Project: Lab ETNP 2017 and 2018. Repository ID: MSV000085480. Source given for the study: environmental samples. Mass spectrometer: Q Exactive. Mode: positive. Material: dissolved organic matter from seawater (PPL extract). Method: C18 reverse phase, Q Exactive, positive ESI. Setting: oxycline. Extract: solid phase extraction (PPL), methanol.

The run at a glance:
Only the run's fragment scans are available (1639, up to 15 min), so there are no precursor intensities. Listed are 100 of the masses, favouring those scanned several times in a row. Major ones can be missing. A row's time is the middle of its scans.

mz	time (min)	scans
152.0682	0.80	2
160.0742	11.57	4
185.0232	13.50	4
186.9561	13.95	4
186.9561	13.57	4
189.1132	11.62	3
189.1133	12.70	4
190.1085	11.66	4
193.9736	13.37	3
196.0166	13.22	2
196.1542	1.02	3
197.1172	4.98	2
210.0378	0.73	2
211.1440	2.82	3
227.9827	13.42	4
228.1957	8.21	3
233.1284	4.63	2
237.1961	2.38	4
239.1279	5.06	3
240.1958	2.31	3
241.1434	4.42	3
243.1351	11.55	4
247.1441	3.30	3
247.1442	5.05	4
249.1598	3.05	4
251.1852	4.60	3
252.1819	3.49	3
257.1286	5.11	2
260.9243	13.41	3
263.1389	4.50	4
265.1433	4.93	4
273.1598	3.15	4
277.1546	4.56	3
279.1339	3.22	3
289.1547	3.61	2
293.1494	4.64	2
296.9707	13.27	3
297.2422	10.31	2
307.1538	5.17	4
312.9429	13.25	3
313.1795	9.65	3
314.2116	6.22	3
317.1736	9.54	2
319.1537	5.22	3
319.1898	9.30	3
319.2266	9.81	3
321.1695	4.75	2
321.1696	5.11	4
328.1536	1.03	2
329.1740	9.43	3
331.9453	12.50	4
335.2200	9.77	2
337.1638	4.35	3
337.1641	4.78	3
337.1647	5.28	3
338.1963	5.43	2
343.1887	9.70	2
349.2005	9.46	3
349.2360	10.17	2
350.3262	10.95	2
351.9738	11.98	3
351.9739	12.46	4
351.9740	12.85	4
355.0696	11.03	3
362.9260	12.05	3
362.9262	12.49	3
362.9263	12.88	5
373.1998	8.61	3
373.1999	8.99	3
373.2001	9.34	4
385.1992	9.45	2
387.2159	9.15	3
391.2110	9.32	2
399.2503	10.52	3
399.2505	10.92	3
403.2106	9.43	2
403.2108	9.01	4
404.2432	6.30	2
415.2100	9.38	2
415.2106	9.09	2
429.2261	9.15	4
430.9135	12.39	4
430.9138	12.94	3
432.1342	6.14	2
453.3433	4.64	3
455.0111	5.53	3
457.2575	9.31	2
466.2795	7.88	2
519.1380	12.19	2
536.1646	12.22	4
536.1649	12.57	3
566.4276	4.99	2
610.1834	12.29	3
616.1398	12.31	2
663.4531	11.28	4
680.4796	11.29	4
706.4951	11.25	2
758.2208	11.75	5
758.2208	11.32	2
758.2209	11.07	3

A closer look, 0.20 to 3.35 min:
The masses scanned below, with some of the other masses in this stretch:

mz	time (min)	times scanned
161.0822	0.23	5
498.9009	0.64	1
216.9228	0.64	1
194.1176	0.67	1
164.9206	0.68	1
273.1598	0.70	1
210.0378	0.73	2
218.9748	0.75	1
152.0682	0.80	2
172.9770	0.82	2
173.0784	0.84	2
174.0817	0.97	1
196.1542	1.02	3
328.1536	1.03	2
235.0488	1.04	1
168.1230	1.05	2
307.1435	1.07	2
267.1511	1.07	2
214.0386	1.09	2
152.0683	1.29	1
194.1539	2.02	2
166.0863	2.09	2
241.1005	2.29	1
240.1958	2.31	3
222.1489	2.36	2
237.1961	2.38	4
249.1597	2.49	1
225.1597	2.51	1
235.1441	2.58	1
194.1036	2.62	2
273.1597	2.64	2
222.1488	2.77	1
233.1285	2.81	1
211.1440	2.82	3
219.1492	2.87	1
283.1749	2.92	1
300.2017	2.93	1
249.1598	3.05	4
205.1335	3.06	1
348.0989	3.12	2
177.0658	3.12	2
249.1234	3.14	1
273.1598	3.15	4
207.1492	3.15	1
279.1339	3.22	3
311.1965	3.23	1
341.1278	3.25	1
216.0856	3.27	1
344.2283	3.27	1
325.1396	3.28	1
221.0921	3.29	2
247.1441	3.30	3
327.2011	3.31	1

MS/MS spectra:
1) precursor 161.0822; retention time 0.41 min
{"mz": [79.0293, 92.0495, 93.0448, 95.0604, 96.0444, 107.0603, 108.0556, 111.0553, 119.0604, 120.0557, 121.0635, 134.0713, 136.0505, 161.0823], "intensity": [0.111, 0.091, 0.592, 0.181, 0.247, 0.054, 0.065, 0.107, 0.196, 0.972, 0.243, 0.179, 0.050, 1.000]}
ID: Ion formula C8H9N4+; adduct and structure open. (p = 1.00).
Peak formulas, by exact mass:
161.0823 C8H9N4+ precursor
134.0713 C7H8N3+ (HCN lost)
121.0635 C6H7N3+•
120.0557 C6H6N3+ (C2H3N lost)
119.0604 C7H7N2+ (CH2N2 lost)
108.0556 C5H6N3+ (C3H3N lost)
107.0603 C6H7N2+ (C2H2N2 lost)
95.0604 C5H7N2+ (C3H2N2 lost)
93.0448 C5H5N2+ (C3H4N2 lost)
92.0495 C6H6N+ (C2H3N3 lost)
79.0293 C4H3N2+ (C4H6N2 lost)

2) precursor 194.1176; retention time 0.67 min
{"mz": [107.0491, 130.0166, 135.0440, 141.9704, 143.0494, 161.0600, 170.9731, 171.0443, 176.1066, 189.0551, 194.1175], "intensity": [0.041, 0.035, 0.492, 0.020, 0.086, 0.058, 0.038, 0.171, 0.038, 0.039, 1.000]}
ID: Ion formula C11H16NO2+; adduct and structure open. (p = 0.99).
Peak formulas, by exact mass:
194.1175 C11H16NO2+ precursor
176.1066 C11H14NO+ (H2O lost)
135.0440 C8H7O2+ (C3H9N lost)
107.0491 C7H7O+ (C4H9NO lost)

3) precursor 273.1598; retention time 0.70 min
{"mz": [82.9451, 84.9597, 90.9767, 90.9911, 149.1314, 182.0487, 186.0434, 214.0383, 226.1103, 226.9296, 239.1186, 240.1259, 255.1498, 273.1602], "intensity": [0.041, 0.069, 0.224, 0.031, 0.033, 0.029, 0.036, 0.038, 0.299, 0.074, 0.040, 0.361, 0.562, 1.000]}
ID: Ranked ion formulas (unconfirmed): C16H21N2O2+, score 0.94. If right, neutral C16H20N2O2, [M+H]+. If C16H21N2O2+: assigned product ions: 255.1498 C16H19N2O+, 239.1186 C15H15N2O+. Losses from the precursor: H2O to 255.1498.

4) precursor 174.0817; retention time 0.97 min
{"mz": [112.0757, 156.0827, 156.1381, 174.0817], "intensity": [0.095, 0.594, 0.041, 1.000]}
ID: Ion formula probably C6H14NaO4+. The selected precursor is its M+1 isotope peak.

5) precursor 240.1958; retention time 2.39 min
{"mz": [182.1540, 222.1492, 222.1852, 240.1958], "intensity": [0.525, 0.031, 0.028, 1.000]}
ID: C14H26NO2+; most likely C14H25NO2 as [M+H]+. No structure assigned. (p = 0.78).
Peak formulas, by exact mass:
240.1958 C14H26NO2+ precursor
222.1852 C14H24NO+ (H2O lost)
182.1540 C11H20NO+ (C3H6O lost)

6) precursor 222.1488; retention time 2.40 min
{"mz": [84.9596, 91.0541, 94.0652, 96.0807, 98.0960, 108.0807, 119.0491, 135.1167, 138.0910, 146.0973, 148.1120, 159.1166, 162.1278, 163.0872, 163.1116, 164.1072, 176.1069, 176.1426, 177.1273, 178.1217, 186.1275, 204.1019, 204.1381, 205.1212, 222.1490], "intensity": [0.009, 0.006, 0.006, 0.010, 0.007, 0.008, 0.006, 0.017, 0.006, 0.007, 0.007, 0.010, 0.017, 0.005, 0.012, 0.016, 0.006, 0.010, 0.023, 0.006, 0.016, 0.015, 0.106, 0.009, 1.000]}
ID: Ion formula C13H20NO2+; adduct and structure open. (p = 0.98).
Peak formulas, by exact mass:
222.1490 C13H20NO2+ precursor
204.1381 C13H18NO+ (H2O lost)
186.1275 C13H16N+ (2 H2O lost)
177.1273 C12H17O+ (CH3NO lost)
176.1426 C12H18N+ (CH2O2 lost)
176.1069 C11H14NO+ (C2H6O lost)
164.1072 C10H14NO+ (C3H6O lost)
163.1116 C11H15O+ (C2H5NO lost)
162.1278 C11H16N+ (C2H4O2 lost)
159.1166 C12H15+ (CH5NO2 lost)
148.1120 C10H14N+ (C3H6O2 lost)
146.0973 C10H12N+ (C3H8O2 lost)
138.0910 C8H12NO+ (C5H8O lost)
135.1167 C10H15+ (C3H5NO2 lost)
119.0491 C8H7O+
108.0807 C7H10N+
98.0960 C6H12N+
96.0807 C6H10N+
94.0652 C6H8N+
91.0541 C7H7+

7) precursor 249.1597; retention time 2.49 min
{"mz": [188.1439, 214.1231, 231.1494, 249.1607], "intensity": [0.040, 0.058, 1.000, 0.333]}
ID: C14H21N2O2+; most likely C14H20N2O2 as [M+H]+. No structure assigned. (p = 0.73).
Peak formulas, by exact mass:
249.1607 C14H21N2O2+ precursor
231.1494 C14H19N2O+ (H2O lost)
214.1231 C14H16NO+ (H2O + NH3 lost)
188.1439 C13H18N+ (CH3NO2 lost)

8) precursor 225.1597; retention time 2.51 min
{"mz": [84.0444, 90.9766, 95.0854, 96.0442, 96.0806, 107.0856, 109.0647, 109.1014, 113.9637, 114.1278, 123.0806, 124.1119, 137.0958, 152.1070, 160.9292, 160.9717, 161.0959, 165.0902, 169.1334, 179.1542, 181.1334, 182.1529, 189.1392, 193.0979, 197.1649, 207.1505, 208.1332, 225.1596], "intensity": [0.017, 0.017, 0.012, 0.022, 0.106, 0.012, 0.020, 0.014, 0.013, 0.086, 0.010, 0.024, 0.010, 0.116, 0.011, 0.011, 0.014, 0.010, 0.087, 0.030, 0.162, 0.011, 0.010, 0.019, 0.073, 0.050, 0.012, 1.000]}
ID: C12H21N2O2+; most likely C12H20N2O2 as [M+H]+. No structure assigned. (p = 0.82).
Peak formulas, by exact mass:
225.1596 C12H21N2O2+ precursor
208.1332 C12H18NO2+ (NH3 lost)
197.1649 C11H21N2O+ (CO lost)
189.1392 C12H17N2+ (2 H2O lost)
181.1334 C10H17N2O+ (C2H4O lost)
179.1542 C11H19N2+ (CH2O2 lost)
169.1334 C9H17N2O+ (C3H4O lost)
165.0902 C10H13O2+ (C2H8N2 lost)
161.0959 C11H13O+
152.1070 C9H14NO+ (C3H7NO lost)
137.0958 C9H13O+ (C3H8N2O lost)
124.1119 C8H14N+
123.0806 C8H11O+
114.1278 C7H16N+
109.1014 C8H13+
109.0647 C7H9O+
107.0856 C8H11+
96.0806 C6H10N+
96.0442 C5H6NO+
95.0854 C7H11+
84.0444 C4H6NO+

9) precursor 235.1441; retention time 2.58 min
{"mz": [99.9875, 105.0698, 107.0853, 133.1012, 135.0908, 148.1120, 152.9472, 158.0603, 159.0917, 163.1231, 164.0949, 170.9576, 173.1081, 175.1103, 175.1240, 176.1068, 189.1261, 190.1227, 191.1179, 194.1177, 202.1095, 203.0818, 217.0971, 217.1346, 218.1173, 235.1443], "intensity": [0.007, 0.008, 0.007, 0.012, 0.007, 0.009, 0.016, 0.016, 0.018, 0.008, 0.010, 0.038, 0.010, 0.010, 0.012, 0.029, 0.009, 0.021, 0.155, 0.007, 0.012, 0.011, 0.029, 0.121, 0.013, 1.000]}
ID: Ion formula C13H19N2O2+; adduct and structure open. (p = 0.96).
Peak formulas, by exact mass:
235.1443 C13H19N2O2+ precursor
218.1173 C13H16NO2+ (NH3 lost)
217.1346 C13H17N2O+ (H2O lost)
194.1177 C11H16NO2+ (C2H3N lost)
191.1179 C11H15N2O+ (C2H4O lost)
190.1227 C12H16NO+ (CH3NO lost)
176.1068 C11H14NO+ (C2H5NO lost)
173.1081 C11H13N2+ (C2H6O2 lost)
163.1231 C10H15N2+ (C3H4O2 lost)
159.0917 C10H11N2+ (C3H8O2 lost)
158.0603 C10H8NO+
148.1120 C10H14N+ (C3H5NO2 lost)
135.0908 C8H11N2+
133.1012 C10H13+
107.0853 C8H11+
105.0698 C8H9+

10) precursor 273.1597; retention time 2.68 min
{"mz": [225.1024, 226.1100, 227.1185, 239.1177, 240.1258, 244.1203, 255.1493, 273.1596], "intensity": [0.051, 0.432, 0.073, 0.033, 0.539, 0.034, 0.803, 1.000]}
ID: C16H21N2O2+; most likely C16H20N2O2 as [M+H]+. No structure assigned. (p = 0.96).
Peak formulas, by exact mass:
273.1596 C16H21N2O2+ precursor
255.1493 C16H19N2O+ (H2O lost)
240.1258 C15H16N2O+•
239.1177 C15H15N2O+
227.1185 C14H15N2O+ (C2H6O lost)
226.1100 C14H14N2O+•
225.1024 C14H13N2O+

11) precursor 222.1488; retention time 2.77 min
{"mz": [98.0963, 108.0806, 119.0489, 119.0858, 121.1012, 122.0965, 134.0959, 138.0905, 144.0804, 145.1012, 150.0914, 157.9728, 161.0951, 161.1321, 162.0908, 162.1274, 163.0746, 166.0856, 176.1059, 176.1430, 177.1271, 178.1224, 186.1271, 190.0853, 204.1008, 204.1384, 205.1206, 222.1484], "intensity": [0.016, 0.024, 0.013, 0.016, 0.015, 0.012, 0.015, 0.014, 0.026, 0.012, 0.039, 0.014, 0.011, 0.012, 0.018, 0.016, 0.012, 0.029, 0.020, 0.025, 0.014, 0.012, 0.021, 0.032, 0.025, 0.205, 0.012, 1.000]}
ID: Ion formula C13H20NO2+; adduct and structure open. (p = 1.00).
Peak formulas, by exact mass:
222.1484 C13H20NO2+ precursor
204.1384 C13H18NO+ (H2O lost)
186.1271 C13H16N+ (2 H2O lost)
178.1224 C11H16NO+ (C2H4O lost)
177.1271 C12H17O+ (CH3NO lost)
176.1430 C12H18N+ (CH2O2 lost)
166.0856 C9H12NO2+ (C4H8 lost)
163.0746 C10H11O2+ (C3H9N lost)
162.1274 C11H16N+ (C2H4O2 lost)
162.0908 C10H12NO+ (C3H8O lost)
161.1321 C12H17+ (CH3NO2 lost)
150.0914 C9H12NO+ (C4H8O lost)
145.1012 C11H13+ (C2H7NO2 lost)
144.0804 C10H10N+
138.0905 C8H12NO+ (C5H8O lost)
134.0959 C9H12N+ (C4H8O2 lost)
122.0965 C8H12N+
121.1012 C9H13+
119.0858 C9H11+
119.0489 C8H7O+
108.0806 C7H10N+
98.0963 C6H12N+

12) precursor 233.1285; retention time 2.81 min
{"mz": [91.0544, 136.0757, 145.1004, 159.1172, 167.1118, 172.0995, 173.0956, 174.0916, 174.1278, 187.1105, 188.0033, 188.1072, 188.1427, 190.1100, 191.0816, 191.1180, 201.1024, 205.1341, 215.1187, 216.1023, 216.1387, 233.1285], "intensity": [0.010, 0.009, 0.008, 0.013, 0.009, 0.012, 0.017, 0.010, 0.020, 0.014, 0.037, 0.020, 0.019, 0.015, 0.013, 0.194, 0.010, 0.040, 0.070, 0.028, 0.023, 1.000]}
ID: C13H17N2O2+; most likely C13H16N2O2 as [M+H]+. No structure assigned. (p = 0.76).
Structure candidates for C13H16N2O2 [M+H]+, most likely first:
COc1ccc2c(c1)NC1(C)CCCC(=O)N21 (0.10)
COc1ccc2c(c1)NC(=O)CC1CCCN21 (0.05)
CC12C=C(C#N)C(=O)C(C)(C)C1CC(=O)NC2 (0.05)
not listed (0.80)
Peak formulas, by exact mass:
233.1285 C13H17N2O2+ precursor
216.1023 C13H14NO2+ (NH3 lost)
215.1187 C13H15N2O+ (H2O lost)
205.1341 C12H17N2O+ (CO lost)
201.1024 C12H13N2O+ (CH4O lost)
191.1180 C11H15N2O+ (C2H2O lost)
191.0816 C10H11N2O2+ (C3H6 lost)
188.1072 C12H14NO+ (CH3NO lost)
174.1278 C12H16N+ (CHNO2 lost)
174.0916 C11H12NO+ (C2H5NO lost)
173.0956 C12H13O+ (CH4N2O lost)
159.1172 C12H15+ (CH2N2O2 lost)
145.1004 C11H13+ (C2H4N2O2 lost)
136.0757 C8H10NO+ (C5H7NO lost)
91.0544 C7H7+

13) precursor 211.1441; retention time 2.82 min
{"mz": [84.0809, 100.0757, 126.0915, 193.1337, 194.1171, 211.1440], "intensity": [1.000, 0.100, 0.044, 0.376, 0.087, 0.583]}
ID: C11H19N2O2+; most likely C11H18N2O2 as [M+H]+. No structure assigned. (p = 0.84).
Peak formulas, by exact mass:
211.1440 C11H19N2O2+ precursor
194.1171 C11H16NO2+ (NH3 lost)
193.1337 C11H17N2O+ (H2O lost)
126.0915 C7H12NO+ (C4H7NO lost)
100.0757 C5H10NO+
84.0809 C5H10N+

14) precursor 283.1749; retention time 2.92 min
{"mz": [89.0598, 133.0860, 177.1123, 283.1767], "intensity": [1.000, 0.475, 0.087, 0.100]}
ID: [M+H]+ of C12H26O7, probably Hexaethylene glycol, OCCOCCOCCOCCOCCOCCO. (p = 0.82). Class: Organooxygen compounds.
Structure candidates for C12H26O7 [M+H]+, most likely first:
Hexaethylene glycol, OCCOCCOCCOCCOCCOCCO (0.82)
not listed (0.18)
Peak formulas, by exact mass:
283.1767 C12H27O7+ precursor
177.1123 C8H17O4+ from *CCOCCOCCOCCO
133.0860 C6H13O3+ from *CCOCCOCCO
89.0598 C4H9O2+ from *CCOCCO

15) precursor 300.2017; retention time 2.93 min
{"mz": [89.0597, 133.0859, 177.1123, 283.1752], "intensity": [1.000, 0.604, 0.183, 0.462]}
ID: Comes out with scan 14, and together they fit one molecule, C12H26O7, as [M+H]+ there and [M+NH4]+ here. [M+NH4]+ of C12H26O7: Hexaethylene glycol, OCCOCCOCCOCCOCCOCCO. (p = 0.95).
Structure candidates for C12H26O7 [M+NH4]+, most likely first:
Hexaethylene glycol, OCCOCCOCCOCCOCCOCCO (0.95)
not listed (0.05)
Peak formulas, by exact mass:
283.1752 C12H27O7+ (NH3 lost)
133.0859 C6H13O3+ from *CCOCCOCCO
89.0597 C4H9O2+ from *CCOCCO

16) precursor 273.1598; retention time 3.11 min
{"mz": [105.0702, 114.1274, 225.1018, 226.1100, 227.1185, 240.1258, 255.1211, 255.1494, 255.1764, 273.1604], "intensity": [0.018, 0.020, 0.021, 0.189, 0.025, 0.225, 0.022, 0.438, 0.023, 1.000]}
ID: C16H21N2O2+; most likely C16H20N2O2 as [M+H]+. No structure assigned. (p = 0.95).
Peak formulas, by exact mass:
273.1604 C16H21N2O2+ precursor
255.1494 C16H19N2O+ (H2O lost)
240.1258 C15H16N2O+•
227.1185 C14H15N2O+ (C2H6O lost)
226.1100 C14H14N2O+•
225.1018 C14H13N2O+
114.1274 C7H16N+
105.0702 C8H9+

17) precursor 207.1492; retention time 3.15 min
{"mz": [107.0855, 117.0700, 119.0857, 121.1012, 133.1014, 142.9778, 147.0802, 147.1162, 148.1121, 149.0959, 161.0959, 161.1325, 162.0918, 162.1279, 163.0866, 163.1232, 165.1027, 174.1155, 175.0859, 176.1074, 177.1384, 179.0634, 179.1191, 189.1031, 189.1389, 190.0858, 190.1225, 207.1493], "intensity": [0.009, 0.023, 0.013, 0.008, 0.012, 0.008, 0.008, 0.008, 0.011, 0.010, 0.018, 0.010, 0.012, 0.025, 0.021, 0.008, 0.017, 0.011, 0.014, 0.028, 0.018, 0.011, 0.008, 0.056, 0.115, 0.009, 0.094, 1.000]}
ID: C12H19N2O+; most likely C12H18N2O as [M+H]+. No structure assigned. (p = 0.84).
Structure candidates for C12H18N2O [M+H]+, most likely first:
Agrocybenine, CC1=C2NC(C)(C)CC2=NC(C)(C)C1=O (0.19)
not listed (0.81)
Peak formulas, by exact mass:
207.1493 C12H19N2O+ precursor
190.1225 C12H16NO+ (NH3 lost)
189.1389 C12H17N2+ (H2O lost)
177.1384 C11H17N2+ (CH2O lost)
176.1074 C11H14NO+ (CH5N lost)
165.1027 C9H13N2O+ (C3H6 lost)
163.1232 C10H15N2+ (C2H4O lost)
163.0866 C9H11N2O+ (C3H8 lost)
162.1279 C11H16N+ (CH3NO lost)
162.0918 C10H12NO+ (C2H7N lost)
161.0959 C11H13O+ (CH6N2 lost)
149.0959 C10H13O+ (C2H6N2 lost)
148.1121 C10H14N+ (C2H5NO lost)
147.1162 C11H15+ (CH4N2O lost)
147.0802 C10H11O+ (C2H8N2 lost)
133.1014 C10H13+ (C2H6N2O lost)
121.1012 C9H13+ (C3H6N2O lost)
119.0857 C9H11+ (C3H8N2O lost)
117.0700 C9H9+ (C3H10N2O lost)
107.0855 C8H11+

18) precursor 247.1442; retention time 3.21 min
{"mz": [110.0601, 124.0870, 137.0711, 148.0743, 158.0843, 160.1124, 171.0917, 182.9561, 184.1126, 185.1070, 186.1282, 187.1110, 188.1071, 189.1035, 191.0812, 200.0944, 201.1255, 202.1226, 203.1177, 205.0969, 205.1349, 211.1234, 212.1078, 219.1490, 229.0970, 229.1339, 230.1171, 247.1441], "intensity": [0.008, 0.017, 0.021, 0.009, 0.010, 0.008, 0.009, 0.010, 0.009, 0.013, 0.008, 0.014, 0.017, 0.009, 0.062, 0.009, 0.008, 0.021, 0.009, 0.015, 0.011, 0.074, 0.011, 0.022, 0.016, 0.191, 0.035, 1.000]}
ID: Ion formula C14H19N2O2+; adduct and structure open. (p = 0.99).
Peak formulas, by exact mass:
247.1441 C14H19N2O2+ precursor
230.1171 C14H16NO2+ (NH3 lost)
229.1339 C14H17N2O+ (H2O lost)
219.1490 C13H19N2O+ (CO lost)
212.1078 C14H14NO+ (H2O + NH3 lost)
211.1234 C14H15N2+ (2 H2O lost)
205.0969 C11H13N2O2+ (C3H6 lost)
203.1177 C12H15N2O+ (C2H4O lost)
202.1226 C13H16NO+ (CH3NO lost)
191.0812 C10H11N2O2+ (C4H8 lost)
188.1071 C12H14NO+ (C2H5NO lost)
187.1110 C13H15O+ (CH4N2O lost)
186.1282 C13H16N+ (CH3NO2 lost)
185.1070 C12H13N2+ (C2H6O2 lost)
184.1126 C13H14N+ (CH5NO2 lost)
171.0917 C11H11N2+ (C3H8O2 lost)
160.1124 C11H14N+ (C3H5NO2 lost)
137.0711 C7H9N2O+
110.0601 C6H8NO+

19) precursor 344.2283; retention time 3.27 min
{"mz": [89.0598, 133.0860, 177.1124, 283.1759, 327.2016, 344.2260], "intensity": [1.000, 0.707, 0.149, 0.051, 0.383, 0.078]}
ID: [M+NH4]+ of C14H30O8: heptaethylene glycol, OCCOCCOCCOCCOCCOCCOCCO. (p = 0.96). Class: Organooxygen compounds.
Structure candidates for C14H30O8 [M+NH4]+, most likely first:
heptaethylene glycol, OCCOCCOCCOCCOCCOCCOCCO (0.96)
not listed (0.04)
Peak formulas, by exact mass:
344.2260 C14H34NO8+ precursor
327.2016 C14H31O8+ (NH3 lost)
283.1759 C12H27O7+ from *OCCOCCOCCOCCOCCOCCO
177.1124 C8H17O4+ from *CCOCCOCCOCCO
133.0860 C6H13O3+ from *CCOCCOCCO
89.0598 C4H9O2+ from *CCOCCO

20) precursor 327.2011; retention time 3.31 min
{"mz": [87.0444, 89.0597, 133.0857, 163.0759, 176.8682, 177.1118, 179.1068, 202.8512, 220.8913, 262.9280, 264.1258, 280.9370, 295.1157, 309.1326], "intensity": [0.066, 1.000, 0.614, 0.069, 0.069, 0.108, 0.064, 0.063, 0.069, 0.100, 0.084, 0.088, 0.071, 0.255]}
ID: Elutes with scan 19, and together they fit one molecule, C14H30O8, as [M+NH4]+ there and [M+H]+ here. [M+H]+ of C14H30O8: heptaethylene glycol, OCCOCCOCCOCCOCCOCCOCCO. (p = 0.93).
Structure candidates for C14H30O8 [M+H]+, most likely first:
heptaethylene glycol, OCCOCCOCCOCCOCCOCCOCCO (0.93)
not listed (0.07)
Peak formulas, by exact mass:
179.1068 C11H15O2+
177.1118 C8H17O4+ from *CCOCCOCCOCCO
163.0759 C10H11O2+
133.0857 C6H13O3+ from *CCOCCOCCO
89.0597 C4H9O2+ from *CCOCCO
87.0444 C4H7O2+

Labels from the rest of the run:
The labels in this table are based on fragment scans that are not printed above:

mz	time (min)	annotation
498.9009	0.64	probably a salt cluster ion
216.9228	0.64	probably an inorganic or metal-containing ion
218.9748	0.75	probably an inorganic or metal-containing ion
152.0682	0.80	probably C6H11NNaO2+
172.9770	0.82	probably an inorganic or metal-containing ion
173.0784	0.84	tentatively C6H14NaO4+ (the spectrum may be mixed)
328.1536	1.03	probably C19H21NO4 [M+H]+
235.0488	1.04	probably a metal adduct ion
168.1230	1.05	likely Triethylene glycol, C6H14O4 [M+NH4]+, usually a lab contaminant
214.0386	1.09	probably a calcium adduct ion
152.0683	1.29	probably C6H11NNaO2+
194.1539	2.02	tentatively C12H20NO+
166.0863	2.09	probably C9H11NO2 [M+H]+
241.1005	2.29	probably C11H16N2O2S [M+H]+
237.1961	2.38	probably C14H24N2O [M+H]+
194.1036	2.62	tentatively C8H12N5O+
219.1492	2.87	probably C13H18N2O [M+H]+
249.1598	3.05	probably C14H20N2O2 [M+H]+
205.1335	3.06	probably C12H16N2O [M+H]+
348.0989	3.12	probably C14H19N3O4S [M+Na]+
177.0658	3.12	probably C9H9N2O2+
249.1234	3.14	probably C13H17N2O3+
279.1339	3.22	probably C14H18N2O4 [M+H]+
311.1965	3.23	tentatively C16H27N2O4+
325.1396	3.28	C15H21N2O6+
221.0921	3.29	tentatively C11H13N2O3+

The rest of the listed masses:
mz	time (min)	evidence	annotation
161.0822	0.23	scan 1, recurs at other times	C8H9N4+ (perhaps background, or a peak's tail)
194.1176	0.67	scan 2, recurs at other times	C11H16NO2+ (perhaps background, or a peak's tail)
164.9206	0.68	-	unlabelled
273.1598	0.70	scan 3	unlabelled
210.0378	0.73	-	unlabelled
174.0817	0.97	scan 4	perhaps an isotope peak of C6H14NaO4+
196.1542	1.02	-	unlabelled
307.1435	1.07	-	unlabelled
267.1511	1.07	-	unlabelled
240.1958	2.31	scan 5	probably C14H25NO2 [M+H]+
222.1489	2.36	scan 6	C13H20NO2+
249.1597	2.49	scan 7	probably C14H20N2O2 [M+H]+
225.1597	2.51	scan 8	probably C12H20N2O2 [M+H]+
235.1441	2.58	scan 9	C13H19N2O2+
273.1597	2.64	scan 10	probably C16H20N2O2 [M+H]+
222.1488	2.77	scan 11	C13H20NO2+
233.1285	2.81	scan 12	probably C13H16N2O2 [M+H]+
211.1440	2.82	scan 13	probably C11H18N2O2 [M+H]+
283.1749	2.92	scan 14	likely Hexaethylene glycol, C12H26O7 [M+H]+, usually a lab contaminant
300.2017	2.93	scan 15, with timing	probably [M+NH4]+ of the molecule that gives 283.1749 (likely Hexaethylene glycol), usually a lab contaminant
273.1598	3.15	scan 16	probably C16H20N2O2 [M+H]+
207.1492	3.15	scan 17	probably C12H18N2O [M+H]+
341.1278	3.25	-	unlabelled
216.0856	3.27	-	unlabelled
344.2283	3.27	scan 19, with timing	probably [M+NH4]+ of the molecule that gives 327.2011 (heptaethylene glycol), usually a lab contaminant
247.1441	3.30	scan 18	C14H19N2O2+
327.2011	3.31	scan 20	heptaethylene glycol, C14H30O8 [M+H]+, usually a lab contaminant

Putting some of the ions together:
- At 2.92 min, 2 masses probably come from one molecule, likely Hexaethylene glycol (C12H26O7), usually a lab contaminant: 283.1749 [M+H]+ and 300.2017 [M+NH4]+.
- At 3.31 min, 2 masses probably come from one molecule, heptaethylene glycol (C14H30O8), usually a lab contaminant: 327.2011 [M+H]+ and 344.2283 [M+NH4]+.